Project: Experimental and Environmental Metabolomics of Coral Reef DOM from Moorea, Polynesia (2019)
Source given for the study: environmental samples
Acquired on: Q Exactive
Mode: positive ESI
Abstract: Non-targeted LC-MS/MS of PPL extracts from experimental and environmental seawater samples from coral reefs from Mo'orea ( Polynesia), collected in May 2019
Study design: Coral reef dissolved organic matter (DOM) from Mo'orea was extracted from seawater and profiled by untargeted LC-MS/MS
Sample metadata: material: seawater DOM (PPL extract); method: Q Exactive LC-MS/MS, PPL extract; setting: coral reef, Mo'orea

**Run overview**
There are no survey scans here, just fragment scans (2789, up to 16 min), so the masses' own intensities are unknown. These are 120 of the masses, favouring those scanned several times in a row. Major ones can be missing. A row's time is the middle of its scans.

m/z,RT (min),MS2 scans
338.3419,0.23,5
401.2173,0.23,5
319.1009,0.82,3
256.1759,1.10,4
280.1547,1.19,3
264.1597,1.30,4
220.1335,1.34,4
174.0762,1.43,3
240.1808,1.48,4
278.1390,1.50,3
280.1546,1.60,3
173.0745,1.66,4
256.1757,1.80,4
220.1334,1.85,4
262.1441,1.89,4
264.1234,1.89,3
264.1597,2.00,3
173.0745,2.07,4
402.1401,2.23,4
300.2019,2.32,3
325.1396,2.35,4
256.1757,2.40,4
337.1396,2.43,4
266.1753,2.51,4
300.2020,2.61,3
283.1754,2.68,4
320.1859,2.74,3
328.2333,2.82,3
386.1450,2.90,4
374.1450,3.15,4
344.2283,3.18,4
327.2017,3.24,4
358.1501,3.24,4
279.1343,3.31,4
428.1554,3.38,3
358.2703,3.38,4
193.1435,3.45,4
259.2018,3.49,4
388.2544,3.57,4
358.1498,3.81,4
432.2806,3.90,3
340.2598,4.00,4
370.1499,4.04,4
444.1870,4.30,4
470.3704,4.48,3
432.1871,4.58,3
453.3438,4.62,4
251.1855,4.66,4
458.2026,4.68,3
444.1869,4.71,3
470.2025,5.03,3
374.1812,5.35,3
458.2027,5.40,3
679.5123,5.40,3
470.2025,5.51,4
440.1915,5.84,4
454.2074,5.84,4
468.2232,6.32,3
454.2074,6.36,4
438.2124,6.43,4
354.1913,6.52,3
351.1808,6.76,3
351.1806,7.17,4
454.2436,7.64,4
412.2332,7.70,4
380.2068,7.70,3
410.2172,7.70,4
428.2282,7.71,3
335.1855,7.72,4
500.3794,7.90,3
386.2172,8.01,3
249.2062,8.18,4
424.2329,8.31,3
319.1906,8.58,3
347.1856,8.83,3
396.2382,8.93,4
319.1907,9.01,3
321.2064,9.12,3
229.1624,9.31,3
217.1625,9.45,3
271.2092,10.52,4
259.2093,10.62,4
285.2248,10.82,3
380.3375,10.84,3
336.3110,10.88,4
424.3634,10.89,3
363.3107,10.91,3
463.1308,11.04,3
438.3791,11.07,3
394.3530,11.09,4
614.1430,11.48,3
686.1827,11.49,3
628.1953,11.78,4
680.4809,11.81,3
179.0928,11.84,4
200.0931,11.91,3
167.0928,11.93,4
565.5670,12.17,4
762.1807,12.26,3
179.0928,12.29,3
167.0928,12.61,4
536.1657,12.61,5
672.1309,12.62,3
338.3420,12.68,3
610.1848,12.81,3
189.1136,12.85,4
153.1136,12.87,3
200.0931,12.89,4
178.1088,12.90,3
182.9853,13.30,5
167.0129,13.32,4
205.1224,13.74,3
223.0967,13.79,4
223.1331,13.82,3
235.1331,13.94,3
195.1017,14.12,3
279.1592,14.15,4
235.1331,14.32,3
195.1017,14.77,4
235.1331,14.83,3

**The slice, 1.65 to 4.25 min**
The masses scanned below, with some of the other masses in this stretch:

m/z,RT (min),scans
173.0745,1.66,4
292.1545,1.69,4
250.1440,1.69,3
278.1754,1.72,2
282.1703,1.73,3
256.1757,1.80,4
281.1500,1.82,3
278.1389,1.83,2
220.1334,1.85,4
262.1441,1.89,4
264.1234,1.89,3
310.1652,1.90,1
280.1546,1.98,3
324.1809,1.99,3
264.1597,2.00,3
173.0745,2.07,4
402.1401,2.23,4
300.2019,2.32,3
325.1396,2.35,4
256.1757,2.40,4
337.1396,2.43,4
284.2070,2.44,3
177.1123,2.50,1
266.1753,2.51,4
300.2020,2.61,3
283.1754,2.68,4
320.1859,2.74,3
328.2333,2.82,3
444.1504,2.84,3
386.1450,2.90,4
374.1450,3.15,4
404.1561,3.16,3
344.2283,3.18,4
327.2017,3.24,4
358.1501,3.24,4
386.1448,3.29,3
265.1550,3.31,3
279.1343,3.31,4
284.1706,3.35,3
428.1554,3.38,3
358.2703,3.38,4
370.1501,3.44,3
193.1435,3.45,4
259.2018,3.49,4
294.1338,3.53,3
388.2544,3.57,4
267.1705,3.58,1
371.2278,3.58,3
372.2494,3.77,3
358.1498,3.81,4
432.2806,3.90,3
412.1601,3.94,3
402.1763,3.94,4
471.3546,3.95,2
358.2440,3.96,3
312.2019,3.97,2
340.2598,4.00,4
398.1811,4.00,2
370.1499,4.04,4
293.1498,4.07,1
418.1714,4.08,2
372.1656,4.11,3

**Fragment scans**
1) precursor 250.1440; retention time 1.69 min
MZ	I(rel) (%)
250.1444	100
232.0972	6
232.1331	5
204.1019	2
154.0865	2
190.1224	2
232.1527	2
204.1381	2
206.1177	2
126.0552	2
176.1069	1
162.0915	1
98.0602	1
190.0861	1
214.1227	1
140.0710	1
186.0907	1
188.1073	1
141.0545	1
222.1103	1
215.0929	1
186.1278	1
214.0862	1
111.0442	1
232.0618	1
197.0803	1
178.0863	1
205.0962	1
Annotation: Ion formula C14H20NO3+; adduct and structure open. Estimated probability 1.00.
Peaks:
98.0602: C5H8NO+
111.0442: C6H7O2+
126.0552: C6H8NO2+
140.0710: C7H10NO2+
141.0545: C7H9O3+
154.0865: C8H12NO2+ loss of C6H8O
162.0915: C10H12NO+ loss of C4H8O2
176.1069: C11H14NO+ loss of C3H6O2
178.0863: C10H12NO2+ loss of C4H8O
186.0907: C12H12NO+
186.1278: C13H16N+ loss of CH2O2 + H2O
188.1073: C12H14NO+ loss of C2H6O2
190.0861: C11H12NO2+ loss of C3H8O
190.1224: C12H16NO+ loss of C2H4O2
204.1019: C12H14NO2+ loss of C2H6O
204.1381: C13H18NO+ loss of CH2O2
206.1177: C12H16NO2+ loss of C2H4O
214.1227: C14H16NO+ loss of 2 H2O
232.1331: C14H18NO2+ loss of H2O
250.1444: C14H20NO3+ precursor

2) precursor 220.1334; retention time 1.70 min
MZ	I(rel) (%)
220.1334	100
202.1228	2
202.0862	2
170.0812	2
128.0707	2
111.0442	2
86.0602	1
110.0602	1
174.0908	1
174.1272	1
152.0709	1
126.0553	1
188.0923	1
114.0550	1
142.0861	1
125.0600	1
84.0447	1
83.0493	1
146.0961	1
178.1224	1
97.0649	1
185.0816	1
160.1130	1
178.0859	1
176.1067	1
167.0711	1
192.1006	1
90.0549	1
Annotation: Likely formula C13H17NO2 ([M+H]+, ion C13H18NO2+). Estimated probability 0.75.
Peaks:
83.0493: C5H7O+
84.0447: C4H6NO+
86.0602: C4H8NO+
90.0549: C3H8NO2+
97.0649: C6H9O+
110.0602: C6H8NO+
111.0442: C6H7O2+
114.0550: C5H8NO2+
125.0600: C7H9O2+ loss of C6H9N
126.0553: C6H8NO2+ loss of C7H10
128.0707: C6H10NO2+ loss of C7H8
142.0861: C7H12NO2+ loss of C6H6
146.0961: C10H12N+ loss of C3H6O2
152.0709: C8H10NO2+ loss of C5H8
160.1130: C11H14N+ loss of C2H4O2
174.0908: C11H12NO+ loss of C2H6O
174.1272: C12H16N+ loss of CH2O2
176.1067: C11H14NO+ loss of C2H4O
178.0859: C10H12NO2+ loss of C3H6
178.1224: C11H16NO+ loss of C2H2O
202.1228: C13H16NO+ loss of H2O
220.1334: C13H18NO2+ precursor

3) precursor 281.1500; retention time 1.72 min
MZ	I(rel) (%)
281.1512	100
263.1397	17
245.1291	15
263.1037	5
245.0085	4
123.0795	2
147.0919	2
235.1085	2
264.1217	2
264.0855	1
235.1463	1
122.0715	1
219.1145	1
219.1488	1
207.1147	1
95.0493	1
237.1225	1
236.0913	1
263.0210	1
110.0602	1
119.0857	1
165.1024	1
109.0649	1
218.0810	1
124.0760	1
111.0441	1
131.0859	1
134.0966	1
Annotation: Ion formula probably C14H21N2O4+. Estimated probability 0.90.
Peaks:
95.0493: C6H7O+
109.0649: C7H9O+
110.0602: C6H8NO+
111.0441: C6H7O2+
119.0857: C9H11+
124.0760: C7H10NO+
131.0859: C10H11+
134.0966: C9H12N+
147.0919: C9H11N2+
165.1024: C9H13N2O+
218.0810: C12H12NO3+
219.1488: C13H19N2O+ loss of CH2O3
235.1085: C12H15N2O3+ loss of C2H6O
236.0913: C12H14NO4+ loss of C2H7N
245.1291: C14H17N2O2+ loss of 2 H2O
263.1397: C14H19N2O3+ loss of H2O
281.1512: C14H21N2O4+ precursor

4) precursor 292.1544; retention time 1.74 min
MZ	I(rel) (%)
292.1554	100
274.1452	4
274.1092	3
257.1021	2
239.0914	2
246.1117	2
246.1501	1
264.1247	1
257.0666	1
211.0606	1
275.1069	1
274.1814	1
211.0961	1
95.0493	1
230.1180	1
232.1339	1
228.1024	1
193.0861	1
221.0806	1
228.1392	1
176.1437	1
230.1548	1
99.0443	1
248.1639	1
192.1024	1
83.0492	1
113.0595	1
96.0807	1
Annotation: Ion formula C16H22NO4+; adduct and structure open. Estimated probability 0.97.
Peaks:
83.0492: C5H7O+
95.0493: C6H7O+
96.0807: C6H10N+
99.0443: C5H7O2+
113.0595: C6H9O2+
176.1437: C12H18N+
192.1024: C11H14NO2+
193.0861: C11H13O3+ loss of C5H9NO
211.0961: C11H15O4+ loss of C5H7N
221.0806: C12H13O4+ loss of C4H9N
228.1024: C14H14NO2+
228.1392: C15H18NO+ loss of CH2O2 + H2O
230.1180: C14H16NO2+ loss of C2H6O2
230.1548: C15H20NO+ loss of CH2O3
232.1339: C14H18NO2+ loss of C2H4O2
246.1501: C15H20NO2+ loss of CH2O2
248.1639: C15H22NO2+ loss of CO2
292.1554: C16H22NO4+ precursor

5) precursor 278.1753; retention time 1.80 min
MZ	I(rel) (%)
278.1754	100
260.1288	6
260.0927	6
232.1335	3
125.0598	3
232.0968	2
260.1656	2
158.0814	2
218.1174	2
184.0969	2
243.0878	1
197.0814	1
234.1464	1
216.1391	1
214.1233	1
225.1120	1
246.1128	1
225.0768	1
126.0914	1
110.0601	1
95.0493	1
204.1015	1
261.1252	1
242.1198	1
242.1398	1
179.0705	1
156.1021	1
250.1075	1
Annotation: Ion formula probably C16H24NO3+. A better scan would help confirm this. Estimated probability 0.71.
Peaks:
95.0493: C6H7O+
110.0601: C6H8NO+
125.0598: C7H9O2+
126.0914: C7H12NO+
156.1021: C8H14NO2+
158.0814: C7H12NO3+
179.0705: C10H11O3+ loss of C6H13N
184.0969: C9H14NO3+ loss of C7H10
204.1015: C12H14NO2+ loss of C4H10O
214.1233: C14H16NO+
216.1391: C14H18NO+ loss of C2H6O2
218.1174: C13H16NO2+ loss of C3H8O
232.1335: C14H18NO2+ loss of C2H6O
260.1656: C16H22NO2+ loss of H2O
278.1754: C16H24NO3+ precursor

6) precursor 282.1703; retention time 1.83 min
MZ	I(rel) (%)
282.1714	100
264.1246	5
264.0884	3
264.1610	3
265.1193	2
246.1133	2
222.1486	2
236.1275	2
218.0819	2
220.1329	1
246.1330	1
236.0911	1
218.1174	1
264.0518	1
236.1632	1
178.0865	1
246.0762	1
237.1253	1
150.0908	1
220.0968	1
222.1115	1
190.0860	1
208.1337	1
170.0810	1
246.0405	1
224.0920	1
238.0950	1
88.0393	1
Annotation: Likely formula C15H23NO4 ([M+H]+, ion C15H24NO4+).

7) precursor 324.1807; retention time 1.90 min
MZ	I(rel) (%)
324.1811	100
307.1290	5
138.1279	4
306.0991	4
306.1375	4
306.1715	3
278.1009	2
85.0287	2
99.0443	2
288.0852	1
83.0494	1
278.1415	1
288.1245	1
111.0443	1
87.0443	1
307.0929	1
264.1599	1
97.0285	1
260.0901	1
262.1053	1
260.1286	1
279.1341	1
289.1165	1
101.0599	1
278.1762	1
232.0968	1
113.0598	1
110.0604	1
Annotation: Ion formula probably C17H26NO5+. A better scan would help confirm this.

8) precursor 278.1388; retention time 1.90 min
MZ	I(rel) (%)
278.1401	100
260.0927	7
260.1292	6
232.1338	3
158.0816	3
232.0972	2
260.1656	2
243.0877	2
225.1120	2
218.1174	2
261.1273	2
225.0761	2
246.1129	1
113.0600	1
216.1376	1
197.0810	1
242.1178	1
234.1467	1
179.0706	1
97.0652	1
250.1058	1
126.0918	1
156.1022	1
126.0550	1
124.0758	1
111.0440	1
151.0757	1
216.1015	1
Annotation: Ion formula probably C15H20NO4+. Estimated probability 0.86.
Peaks:
97.0652: C6H9O+
111.0440: C6H7O2+
113.0600: C6H9O2+
124.0758: C7H10NO+
126.0550: C6H8NO2+
126.0918: C7H12NO+
151.0757: C9H11O2+
156.1022: C8H14NO2+
158.0816: C7H12NO3+
179.0706: C10H11O3+ loss of C5H9NO
197.0810: C10H13O4+ loss of C5H7N
216.1015: C13H14NO2+ loss of C2H6O2
216.1376: C14H18NO+ loss of CH2O3
218.1174: C13H16NO2+ loss of C2H4O2
225.1120: C12H17O4+ loss of C3H3N
232.0972: C13H14NO3+ loss of C2H6O
232.1338: C14H18NO2+ loss of CH2O2
242.1178: C15H16NO2+ loss of 2 H2O
246.1129: C14H16NO3+ loss of CH4O
260.1292: C15H18NO3+ loss of H2O
278.1401: C15H20NO4+ precursor

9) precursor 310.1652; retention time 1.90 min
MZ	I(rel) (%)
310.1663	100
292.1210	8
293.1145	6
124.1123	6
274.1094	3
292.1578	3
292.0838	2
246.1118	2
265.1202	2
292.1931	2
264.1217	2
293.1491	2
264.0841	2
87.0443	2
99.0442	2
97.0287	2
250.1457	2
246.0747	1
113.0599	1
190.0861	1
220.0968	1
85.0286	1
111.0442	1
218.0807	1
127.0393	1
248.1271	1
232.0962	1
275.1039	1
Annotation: Ion formula probably C16H24NO5+.

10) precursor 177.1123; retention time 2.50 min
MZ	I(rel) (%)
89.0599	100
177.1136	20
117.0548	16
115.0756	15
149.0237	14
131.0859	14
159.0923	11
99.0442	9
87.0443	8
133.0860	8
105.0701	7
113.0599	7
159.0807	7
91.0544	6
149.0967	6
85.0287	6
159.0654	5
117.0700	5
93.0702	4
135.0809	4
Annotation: Ion formula C8H17O4+; adduct and structure open. Estimated probability 1.00.
Peaks:
85.0287: C4H5O2+
87.0443: C4H7O2+ loss of C4H10O2
89.0599: C4H9O2+ loss of C4H8O2
91.0544: C7H7+
93.0702: C7H9+
99.0442: C5H7O2+
105.0701: C8H9+
113.0599: C6H9O2+
115.0756: C6H11O2+ loss of C2H6O2
117.0548: C5H9O3+ loss of C3H8O
133.0860: C6H13O3+ loss of C2H4O
177.1136: C8H17O4+ precursor

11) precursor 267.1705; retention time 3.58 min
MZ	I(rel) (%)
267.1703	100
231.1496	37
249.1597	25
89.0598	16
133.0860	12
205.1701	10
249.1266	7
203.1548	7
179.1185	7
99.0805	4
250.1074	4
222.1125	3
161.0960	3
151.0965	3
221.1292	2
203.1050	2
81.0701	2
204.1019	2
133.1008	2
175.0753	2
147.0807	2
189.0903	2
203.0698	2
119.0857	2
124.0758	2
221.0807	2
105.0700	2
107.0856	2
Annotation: Ion formula C14H23N2O3+; adduct and structure open. Estimated probability 1.00.
Peaks:
81.0701: C6H9+
99.0805: C6H11O+
105.0700: C8H9+
107.0856: C8H11+
119.0857: C9H11+
124.0758: C7H10NO+
133.1008: C10H13+
147.0807: C10H11O+
161.0960: C11H13O+
175.0753: C11H11O2+
179.1185: C10H15N2O+ loss of C4H8O2
189.0903: C12H13O2+
203.1548: C13H19N2+ loss of CH2O2 + H2O
204.1019: C12H14NO2+
205.1701: C13H21N2+ loss of CH2O3
221.1292: C12H17N2O2+ loss of C2H6O
222.1125: C12H16NO3+ loss of C2H7N
231.1496: C14H19N2O+ loss of 2 H2O
249.1597: C14H21N2O2+ loss of H2O
267.1703: C14H23N2O3+ precursor

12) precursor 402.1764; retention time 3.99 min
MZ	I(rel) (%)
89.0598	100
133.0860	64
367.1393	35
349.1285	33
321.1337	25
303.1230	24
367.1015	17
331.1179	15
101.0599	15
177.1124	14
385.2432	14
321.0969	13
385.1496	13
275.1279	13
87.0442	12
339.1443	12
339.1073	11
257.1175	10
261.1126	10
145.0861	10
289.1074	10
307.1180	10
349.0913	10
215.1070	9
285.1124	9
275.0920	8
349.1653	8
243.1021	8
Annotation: Likely formula C18H24O9 ([M+NH4]+, ion C18H28NO9+). Estimated probability 1.00.
Peaks:
87.0442: C4H7O2+
89.0598: C4H9O2+
101.0599: C5H9O2+
133.0860: C6H13O3+
145.0861: C7H13O3+
177.1124: C8H17O4+
215.1070: C14H15O2+
243.1021: C15H15O3+
257.1175: C16H17O3+
261.1126: C15H17O4+
275.0920: C15H15O5+
275.1279: C16H19O4+
285.1124: C17H17O4+
289.1074: C16H17O5+
303.1230: C17H19O5+
307.1180: C16H19O6+
321.0969: C16H17O7+
321.1337: C17H21O6+
331.1179: C18H19O6+
339.1073: C16H19O8+
339.1443: C17H23O7+ loss of CH5NO2
349.1285: C18H21O7+ loss of 2 H2O + NH3
367.1393: C18H23O8+ loss of H2O + NH3
385.1496: C18H25O9+ loss of NH3

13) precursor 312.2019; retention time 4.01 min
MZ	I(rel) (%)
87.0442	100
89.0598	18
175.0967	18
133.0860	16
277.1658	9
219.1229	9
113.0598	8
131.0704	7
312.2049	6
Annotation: Likely formula C13H26O7 ([M+NH4]+, ion C13H30NO7+). Estimated probability 0.96.
Possible structures for C13H26O7 [M+NH4]+ (probability):
COCCOCCOCCOCCOCCOC(C)=O (0.18)
2-methoxy-1,4,7,10,13,16-hexaoxacyclooctadecane, COC1COCCOCCOCCOCCOCCO1 (0.07)
COCCOCCOCCOCCOCCOCC=O (0.03)
none of these (0.72)
Peaks:
87.0442: C4H7O2+
89.0598: C4H9O2+
113.0598: C6H9O2+
131.0704: C6H11O3+
133.0860: C6H13O3+
219.1229: C10H19O5+
277.1658: C13H25O6+ loss of H2O + NH3
312.2049: C13H30NO7+ precursor

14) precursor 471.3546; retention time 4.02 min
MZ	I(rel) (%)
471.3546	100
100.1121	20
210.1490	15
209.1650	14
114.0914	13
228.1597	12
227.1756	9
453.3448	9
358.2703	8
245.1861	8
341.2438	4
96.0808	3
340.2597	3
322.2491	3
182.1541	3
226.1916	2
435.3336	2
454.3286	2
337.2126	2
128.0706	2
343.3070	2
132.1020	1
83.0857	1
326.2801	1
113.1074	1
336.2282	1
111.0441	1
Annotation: Likely formula C24H46N4O5 ([M+H]+, ion C24H47N4O5+). Estimated probability 0.97.
Peaks:
83.0857: C6H11+
96.0808: C6H10N+
100.1121: C6H14N+
111.0441: C6H7O2+
113.1074: C6H13N2+
114.0914: C6H12NO+
128.0706: C6H10NO2+
132.1020: C6H14NO2+
182.1541: C11H20NO+
209.1650: C12H21N2O+
210.1490: C12H20NO2+
226.1916: C12H24N3O+
227.1756: C12H23N2O2+
228.1597: C12H22NO3+
245.1861: C12H25N2O3+
322.2491: C18H32N3O2+
326.2801: C18H36N3O2+
340.2597: C18H34N3O3+
341.2438: C18H33N2O4+
343.3070: C18H39N4O2+
358.2703: C18H36N3O4+
435.3336: C24H43N4O3+ loss of 2 H2O
453.3448: C24H45N4O4+ loss of H2O
454.3286: C24H44N3O5+ loss of NH3
471.3546: C24H47N4O5+ precursor

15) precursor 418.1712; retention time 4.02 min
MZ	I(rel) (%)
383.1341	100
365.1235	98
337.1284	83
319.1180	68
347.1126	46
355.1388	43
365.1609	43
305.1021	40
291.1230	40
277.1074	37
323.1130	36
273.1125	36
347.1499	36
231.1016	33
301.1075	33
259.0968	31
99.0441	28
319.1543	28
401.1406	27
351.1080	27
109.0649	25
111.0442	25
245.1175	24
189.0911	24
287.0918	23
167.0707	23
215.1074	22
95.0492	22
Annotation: Likely formula C18H24O10 ([M+NH4]+, ion C18H28NO10+). Estimated probability 0.93.
Peaks:
95.0492: C6H7O+
99.0441: C5H7O2+
109.0649: C7H9O+
111.0442: C6H7O2+
167.0707: C9H11O3+
189.0911: C12H13O2+
215.1074: C14H15O2+
245.1175: C15H17O3+
259.0968: C15H15O4+
273.1125: C16H17O4+
277.1074: C15H17O5+
287.0918: C16H15O5+
291.1230: C16H19O5+
301.1075: C17H17O5+
305.1021: C16H17O6+
319.1180: C17H19O6+
323.1130: C16H19O7+
337.1284: C17H21O7+
347.1126: C18H19O7+
351.1080: C17H19O8+
355.1388: C17H23O8+ loss of CH5NO2
365.1235: C18H21O8+ loss of 2 H2O + NH3
383.1341: C18H23O9+ loss of H2O + NH3

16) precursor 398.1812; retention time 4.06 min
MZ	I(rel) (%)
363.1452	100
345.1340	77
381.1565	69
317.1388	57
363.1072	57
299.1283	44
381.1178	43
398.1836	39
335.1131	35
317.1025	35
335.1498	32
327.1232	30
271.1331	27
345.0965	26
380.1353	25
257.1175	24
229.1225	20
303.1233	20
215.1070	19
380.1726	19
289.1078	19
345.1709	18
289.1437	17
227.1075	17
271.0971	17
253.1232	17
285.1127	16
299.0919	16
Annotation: Likely formula C19H24O8 ([M+NH4]+, ion C19H28NO8+). Estimated probability 0.99.
Peaks:
215.1070: C14H15O2+
229.1225: C15H17O2+
253.1232: C17H17O2+
257.1175: C16H17O3+
271.0971: C16H15O4+
271.1331: C17H19O3+
285.1127: C17H17O4+
289.1078: C16H17O5+
289.1437: C17H21O4+
299.0919: C17H15O5+
299.1283: C18H19O4+
303.1233: C17H19O5+
317.1025: C17H17O6+
317.1388: C18H21O5+
327.1232: C19H19O5+
335.1131: C17H19O7+
335.1498: C18H23O6+ loss of CH5NO2
345.1340: C19H21O6+ loss of 2 H2O + NH3
363.1452: C19H23O7+ loss of H2O + NH3
398.1836: C19H28NO8+ precursor

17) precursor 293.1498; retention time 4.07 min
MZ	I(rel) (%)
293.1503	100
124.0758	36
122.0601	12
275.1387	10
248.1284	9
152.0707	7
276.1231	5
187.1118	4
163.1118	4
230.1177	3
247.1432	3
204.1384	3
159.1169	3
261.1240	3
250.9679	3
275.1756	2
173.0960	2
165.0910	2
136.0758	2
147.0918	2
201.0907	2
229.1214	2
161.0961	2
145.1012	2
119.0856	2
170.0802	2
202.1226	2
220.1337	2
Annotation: Likely formula C15H20N2O4 ([M+H]+, ion C15H21N2O4+). Estimated probability 0.87.
Peaks:
119.0856: C9H11+
122.0601: C7H8NO+
124.0758: C7H10NO+
136.0758: C8H10NO+
145.1012: C11H13+
147.0918: C9H11N2+
152.0707: C8H10NO2+
159.1169: C12H15+
161.0961: C11H13O+
163.1118: C11H15O+
165.0910: C10H13O2+
173.0960: C12H13O+
187.1118: C13H15O+
201.0907: C13H13O2+ loss of C2H8N2O2
202.1226: C13H16NO+ loss of C2H5NO3
204.1384: C13H18NO+ loss of C2H3NO3
220.1337: C13H18NO2+ loss of C2H3NO2
230.1177: C14H16NO2+ loss of CH5NO2
248.1284: C14H18NO3+ loss of CH3NO
261.1240: C14H17N2O3+ loss of CH4O
275.1387: C15H19N2O3+ loss of H2O
276.1231: C15H18NO4+ loss of NH3
293.1503: C15H21N2O4+ precursor

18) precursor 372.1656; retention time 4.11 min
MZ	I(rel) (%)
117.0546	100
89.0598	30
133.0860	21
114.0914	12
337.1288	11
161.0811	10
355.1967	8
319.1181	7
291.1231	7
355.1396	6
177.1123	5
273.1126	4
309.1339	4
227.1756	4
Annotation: Ion formula C17H26NO8+; adduct and structure open. Estimated probability 0.95.
Peaks:
89.0598: C4H9O2+
117.0546: C5H9O3+
133.0860: C6H13O3+
161.0811: C7H13O4+
177.1123: C8H17O4+
273.1126: C16H17O4+
291.1231: C16H19O5+
309.1339: C16H21O6+ loss of CH5NO2
319.1181: C17H19O6+ loss of 2 H2O + NH3
337.1288: C17H21O7+ loss of H2O + NH3
355.1396: C17H23O8+ loss of NH3

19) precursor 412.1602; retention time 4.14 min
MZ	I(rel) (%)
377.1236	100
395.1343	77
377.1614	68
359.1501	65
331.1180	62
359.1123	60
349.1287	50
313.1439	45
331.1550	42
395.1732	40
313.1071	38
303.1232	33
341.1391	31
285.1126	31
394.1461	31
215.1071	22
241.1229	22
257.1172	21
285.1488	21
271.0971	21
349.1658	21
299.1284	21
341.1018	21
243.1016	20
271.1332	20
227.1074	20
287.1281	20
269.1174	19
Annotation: Likely formula C19H22O9 ([M+NH4]+, ion C19H26NO9+). Estimated probability 0.92.
Peaks:
215.1071: C14H15O2+
227.1074: C15H15O2+
241.1229: C16H17O2+
243.1016: C15H15O3+
257.1172: C16H17O3+
269.1174: C17H17O3+
271.0971: C16H15O4+
271.1332: C17H19O3+
285.1126: C17H17O4+
285.1488: C18H21O3+
287.1281: C17H19O4+
299.1284: C18H19O4+
303.1232: C17H19O5+
313.1071: C18H17O5+
331.1180: C18H19O6+
341.1018: C19H17O6+
349.1287: C18H21O7+ loss of CH5NO2
359.1123: C19H19O7+ loss of 2 H2O + NH3
377.1236: C19H21O8+ loss of H2O + NH3
395.1343: C19H23O9+ loss of NH3

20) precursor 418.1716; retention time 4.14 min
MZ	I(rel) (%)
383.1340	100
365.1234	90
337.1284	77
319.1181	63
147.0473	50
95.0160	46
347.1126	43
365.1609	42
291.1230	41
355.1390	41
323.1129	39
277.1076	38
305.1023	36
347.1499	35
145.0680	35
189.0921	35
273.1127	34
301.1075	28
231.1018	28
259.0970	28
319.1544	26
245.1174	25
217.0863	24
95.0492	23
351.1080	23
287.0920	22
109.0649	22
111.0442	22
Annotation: Likely formula C18H24O10 ([M+NH4]+, ion C18H28NO10+). Estimated probability 0.91.
Peaks:
95.0492: C6H7O+
109.0649: C7H9O+
111.0442: C6H7O2+
189.0921: C12H13O2+
217.0863: C13H13O3+
245.1174: C15H17O3+
259.0970: C15H15O4+
273.1127: C16H17O4+
277.1076: C15H17O5+
287.0920: C16H15O5+
291.1230: C16H19O5+
301.1075: C17H17O5+
305.1023: C16H17O6+
319.1181: C17H19O6+
323.1129: C16H19O7+
337.1284: C17H21O7+
347.1126: C18H19O7+
351.1080: C17H19O8+
355.1390: C17H23O8+ loss of CH5NO2
365.1234: C18H21O8+ loss of 2 H2O + NH3
383.1340: C18H23O9+ loss of H2O + NH3

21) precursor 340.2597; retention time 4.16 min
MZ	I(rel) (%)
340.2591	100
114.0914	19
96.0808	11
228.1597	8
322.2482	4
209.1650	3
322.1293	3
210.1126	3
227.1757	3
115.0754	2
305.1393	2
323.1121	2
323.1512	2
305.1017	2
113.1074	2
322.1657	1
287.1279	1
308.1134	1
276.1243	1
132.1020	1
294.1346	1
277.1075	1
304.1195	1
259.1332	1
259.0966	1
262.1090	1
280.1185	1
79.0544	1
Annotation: Likely formula C18H33N3O3 ([M+H]+, ion C18H34N3O3+). Estimated probability 0.74.
Possible structures for C18H33N3O3 [M+H]+ (probability):
O=C1CCCCCNC(=O)CCCCCNC(=O)CCCCCN1 (0.10)
none of these (0.90)
Peaks:
79.0544: C6H7+
96.0808: C6H10N+
113.1074: C6H13N2+
114.0914: C6H12NO+
115.0754: C6H11O2+
132.1020: C6H14NO2+
209.1650: C12H21N2O+
210.1126: C11H16NO3+
227.1757: C12H23N2O2+
228.1597: C12H22NO3+
322.2482: C18H32N3O2+ loss of H2O
340.2591: C18H34N3O3+ precursor

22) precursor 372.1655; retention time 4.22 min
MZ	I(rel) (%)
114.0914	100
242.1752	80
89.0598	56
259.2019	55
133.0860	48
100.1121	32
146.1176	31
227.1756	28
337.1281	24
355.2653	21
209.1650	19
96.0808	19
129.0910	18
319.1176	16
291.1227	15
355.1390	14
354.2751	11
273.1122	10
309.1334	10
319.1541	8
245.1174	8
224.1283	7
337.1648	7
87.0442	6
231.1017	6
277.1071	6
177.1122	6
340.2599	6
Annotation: Ion formula C17H26NO8+; adduct and structure open. Estimated probability 1.00.
Peaks:
87.0442: C4H7O2+
89.0598: C4H9O2+
129.0910: C7H13O2+
133.0860: C6H13O3+
177.1122: C8H17O4+
224.1283: C12H18NO3+
231.1017: C14H15O3+
242.1752: C13H24NO3+
245.1174: C15H17O3+
273.1122: C16H17O4+
277.1071: C15H17O5+
291.1227: C16H19O5+
309.1334: C16H21O6+ loss of CH5NO2
319.1176: C17H19O6+ loss of 2 H2O + NH3
337.1281: C17H21O7+ loss of H2O + NH3
355.1390: C17H23O8+ loss of NH3

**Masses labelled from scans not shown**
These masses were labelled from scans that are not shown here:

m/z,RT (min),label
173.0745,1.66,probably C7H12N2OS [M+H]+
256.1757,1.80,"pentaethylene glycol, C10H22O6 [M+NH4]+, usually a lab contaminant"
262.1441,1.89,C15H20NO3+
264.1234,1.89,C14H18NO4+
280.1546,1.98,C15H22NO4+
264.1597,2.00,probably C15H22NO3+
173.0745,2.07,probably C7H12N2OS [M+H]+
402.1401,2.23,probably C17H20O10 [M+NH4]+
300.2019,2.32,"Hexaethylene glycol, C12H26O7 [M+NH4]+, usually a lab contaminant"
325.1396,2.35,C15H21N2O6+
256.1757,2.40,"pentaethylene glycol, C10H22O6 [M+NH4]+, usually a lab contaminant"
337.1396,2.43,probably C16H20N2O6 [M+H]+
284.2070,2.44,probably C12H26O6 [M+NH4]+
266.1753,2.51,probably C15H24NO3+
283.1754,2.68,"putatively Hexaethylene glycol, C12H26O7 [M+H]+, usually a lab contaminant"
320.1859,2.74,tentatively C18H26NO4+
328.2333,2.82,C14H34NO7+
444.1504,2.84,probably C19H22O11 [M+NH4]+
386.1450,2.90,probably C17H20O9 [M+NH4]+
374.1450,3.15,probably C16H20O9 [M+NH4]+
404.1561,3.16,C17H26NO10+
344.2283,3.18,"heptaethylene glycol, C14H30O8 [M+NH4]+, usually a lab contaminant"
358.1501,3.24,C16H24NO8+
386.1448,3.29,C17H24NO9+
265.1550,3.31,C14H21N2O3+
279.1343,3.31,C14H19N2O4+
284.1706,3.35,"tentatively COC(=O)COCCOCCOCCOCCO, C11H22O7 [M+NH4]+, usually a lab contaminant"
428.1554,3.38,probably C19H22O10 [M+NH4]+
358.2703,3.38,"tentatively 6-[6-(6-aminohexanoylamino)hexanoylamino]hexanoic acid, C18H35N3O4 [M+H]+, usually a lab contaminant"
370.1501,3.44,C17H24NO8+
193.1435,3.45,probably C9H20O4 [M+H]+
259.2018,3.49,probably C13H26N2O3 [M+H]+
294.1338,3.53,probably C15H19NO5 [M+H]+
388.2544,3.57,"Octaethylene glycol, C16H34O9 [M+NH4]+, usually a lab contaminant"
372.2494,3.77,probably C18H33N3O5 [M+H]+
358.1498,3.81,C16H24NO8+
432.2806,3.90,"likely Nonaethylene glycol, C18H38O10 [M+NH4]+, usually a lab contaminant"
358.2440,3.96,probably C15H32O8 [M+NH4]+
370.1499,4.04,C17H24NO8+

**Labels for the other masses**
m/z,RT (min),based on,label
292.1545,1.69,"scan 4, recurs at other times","C16H22NO4+ (perhaps background, or a peak's tail)"
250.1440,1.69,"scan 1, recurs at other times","C14H20NO3+ (perhaps background, or a peak's tail)"
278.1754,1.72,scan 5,tentatively C16H24NO3+
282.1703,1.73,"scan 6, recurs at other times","probably C15H23NO4 [M+H]+ (perhaps background, or a peak's tail)"
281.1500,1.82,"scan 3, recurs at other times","tentatively C14H21N2O4+ (perhaps background, or a peak's tail)"
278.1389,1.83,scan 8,tentatively C15H20NO4+
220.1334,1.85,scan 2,probably C13H17NO2 [M+H]+
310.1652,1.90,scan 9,tentatively C16H24NO5+
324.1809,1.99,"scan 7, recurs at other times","tentatively C17H26NO5+ (perhaps background, or a peak's tail)"
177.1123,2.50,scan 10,C8H17O4+
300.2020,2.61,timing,"probably [M+NH4]+ of the molecule that gives 283.1754 (putatively Hexaethylene glycol), usually a lab contaminant"
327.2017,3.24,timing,"probably [M+H]+ of the molecule that gives 344.2283 (heptaethylene glycol), usually a lab contaminant"
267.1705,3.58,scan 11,C14H23N2O3+
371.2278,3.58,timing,"probably [M+H]+ of the molecule that gives 388.2544 (Octaethylene glycol), usually a lab contaminant"
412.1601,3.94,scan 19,probably C19H22O9 [M+NH4]+
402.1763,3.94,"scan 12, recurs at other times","probably C18H24O9 [M+NH4]+ (perhaps background, or a peak's tail)"
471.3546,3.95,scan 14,probably C24H46N4O5 [M+H]+
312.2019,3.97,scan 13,probably C13H26O7 [M+NH4]+
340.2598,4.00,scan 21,probably C18H33N3O3 [M+H]+
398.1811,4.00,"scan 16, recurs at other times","probably C19H24O8 [M+NH4]+ (perhaps background, or a peak's tail)"
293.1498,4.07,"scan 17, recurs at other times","probably C15H20N2O4 [M+H]+ (perhaps background, or a peak's tail)"
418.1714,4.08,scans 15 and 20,probably C18H24O10 [M+NH4]+
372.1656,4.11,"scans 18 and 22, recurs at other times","C17H26NO8+ (perhaps background, or a peak's tail)"

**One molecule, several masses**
- At 2.68 min, 2 masses probably come from one molecule, putatively Hexaethylene glycol (C12H26O7), usually a lab contaminant: 283.1754 [M+H]+ and 300.2020 [M+NH4]+.
- At 3.18 min, 2 masses probably come from one molecule, heptaethylene glycol (C14H30O8), usually a lab contaminant: 344.2283 [M+NH4]+ and 327.2017 [M+H]+.
- At 3.57 min, 2 masses probably come from one molecule, Octaethylene glycol (C16H34O9), usually a lab contaminant: 388.2544 [M+NH4]+ and 371.2278 [M+H]+.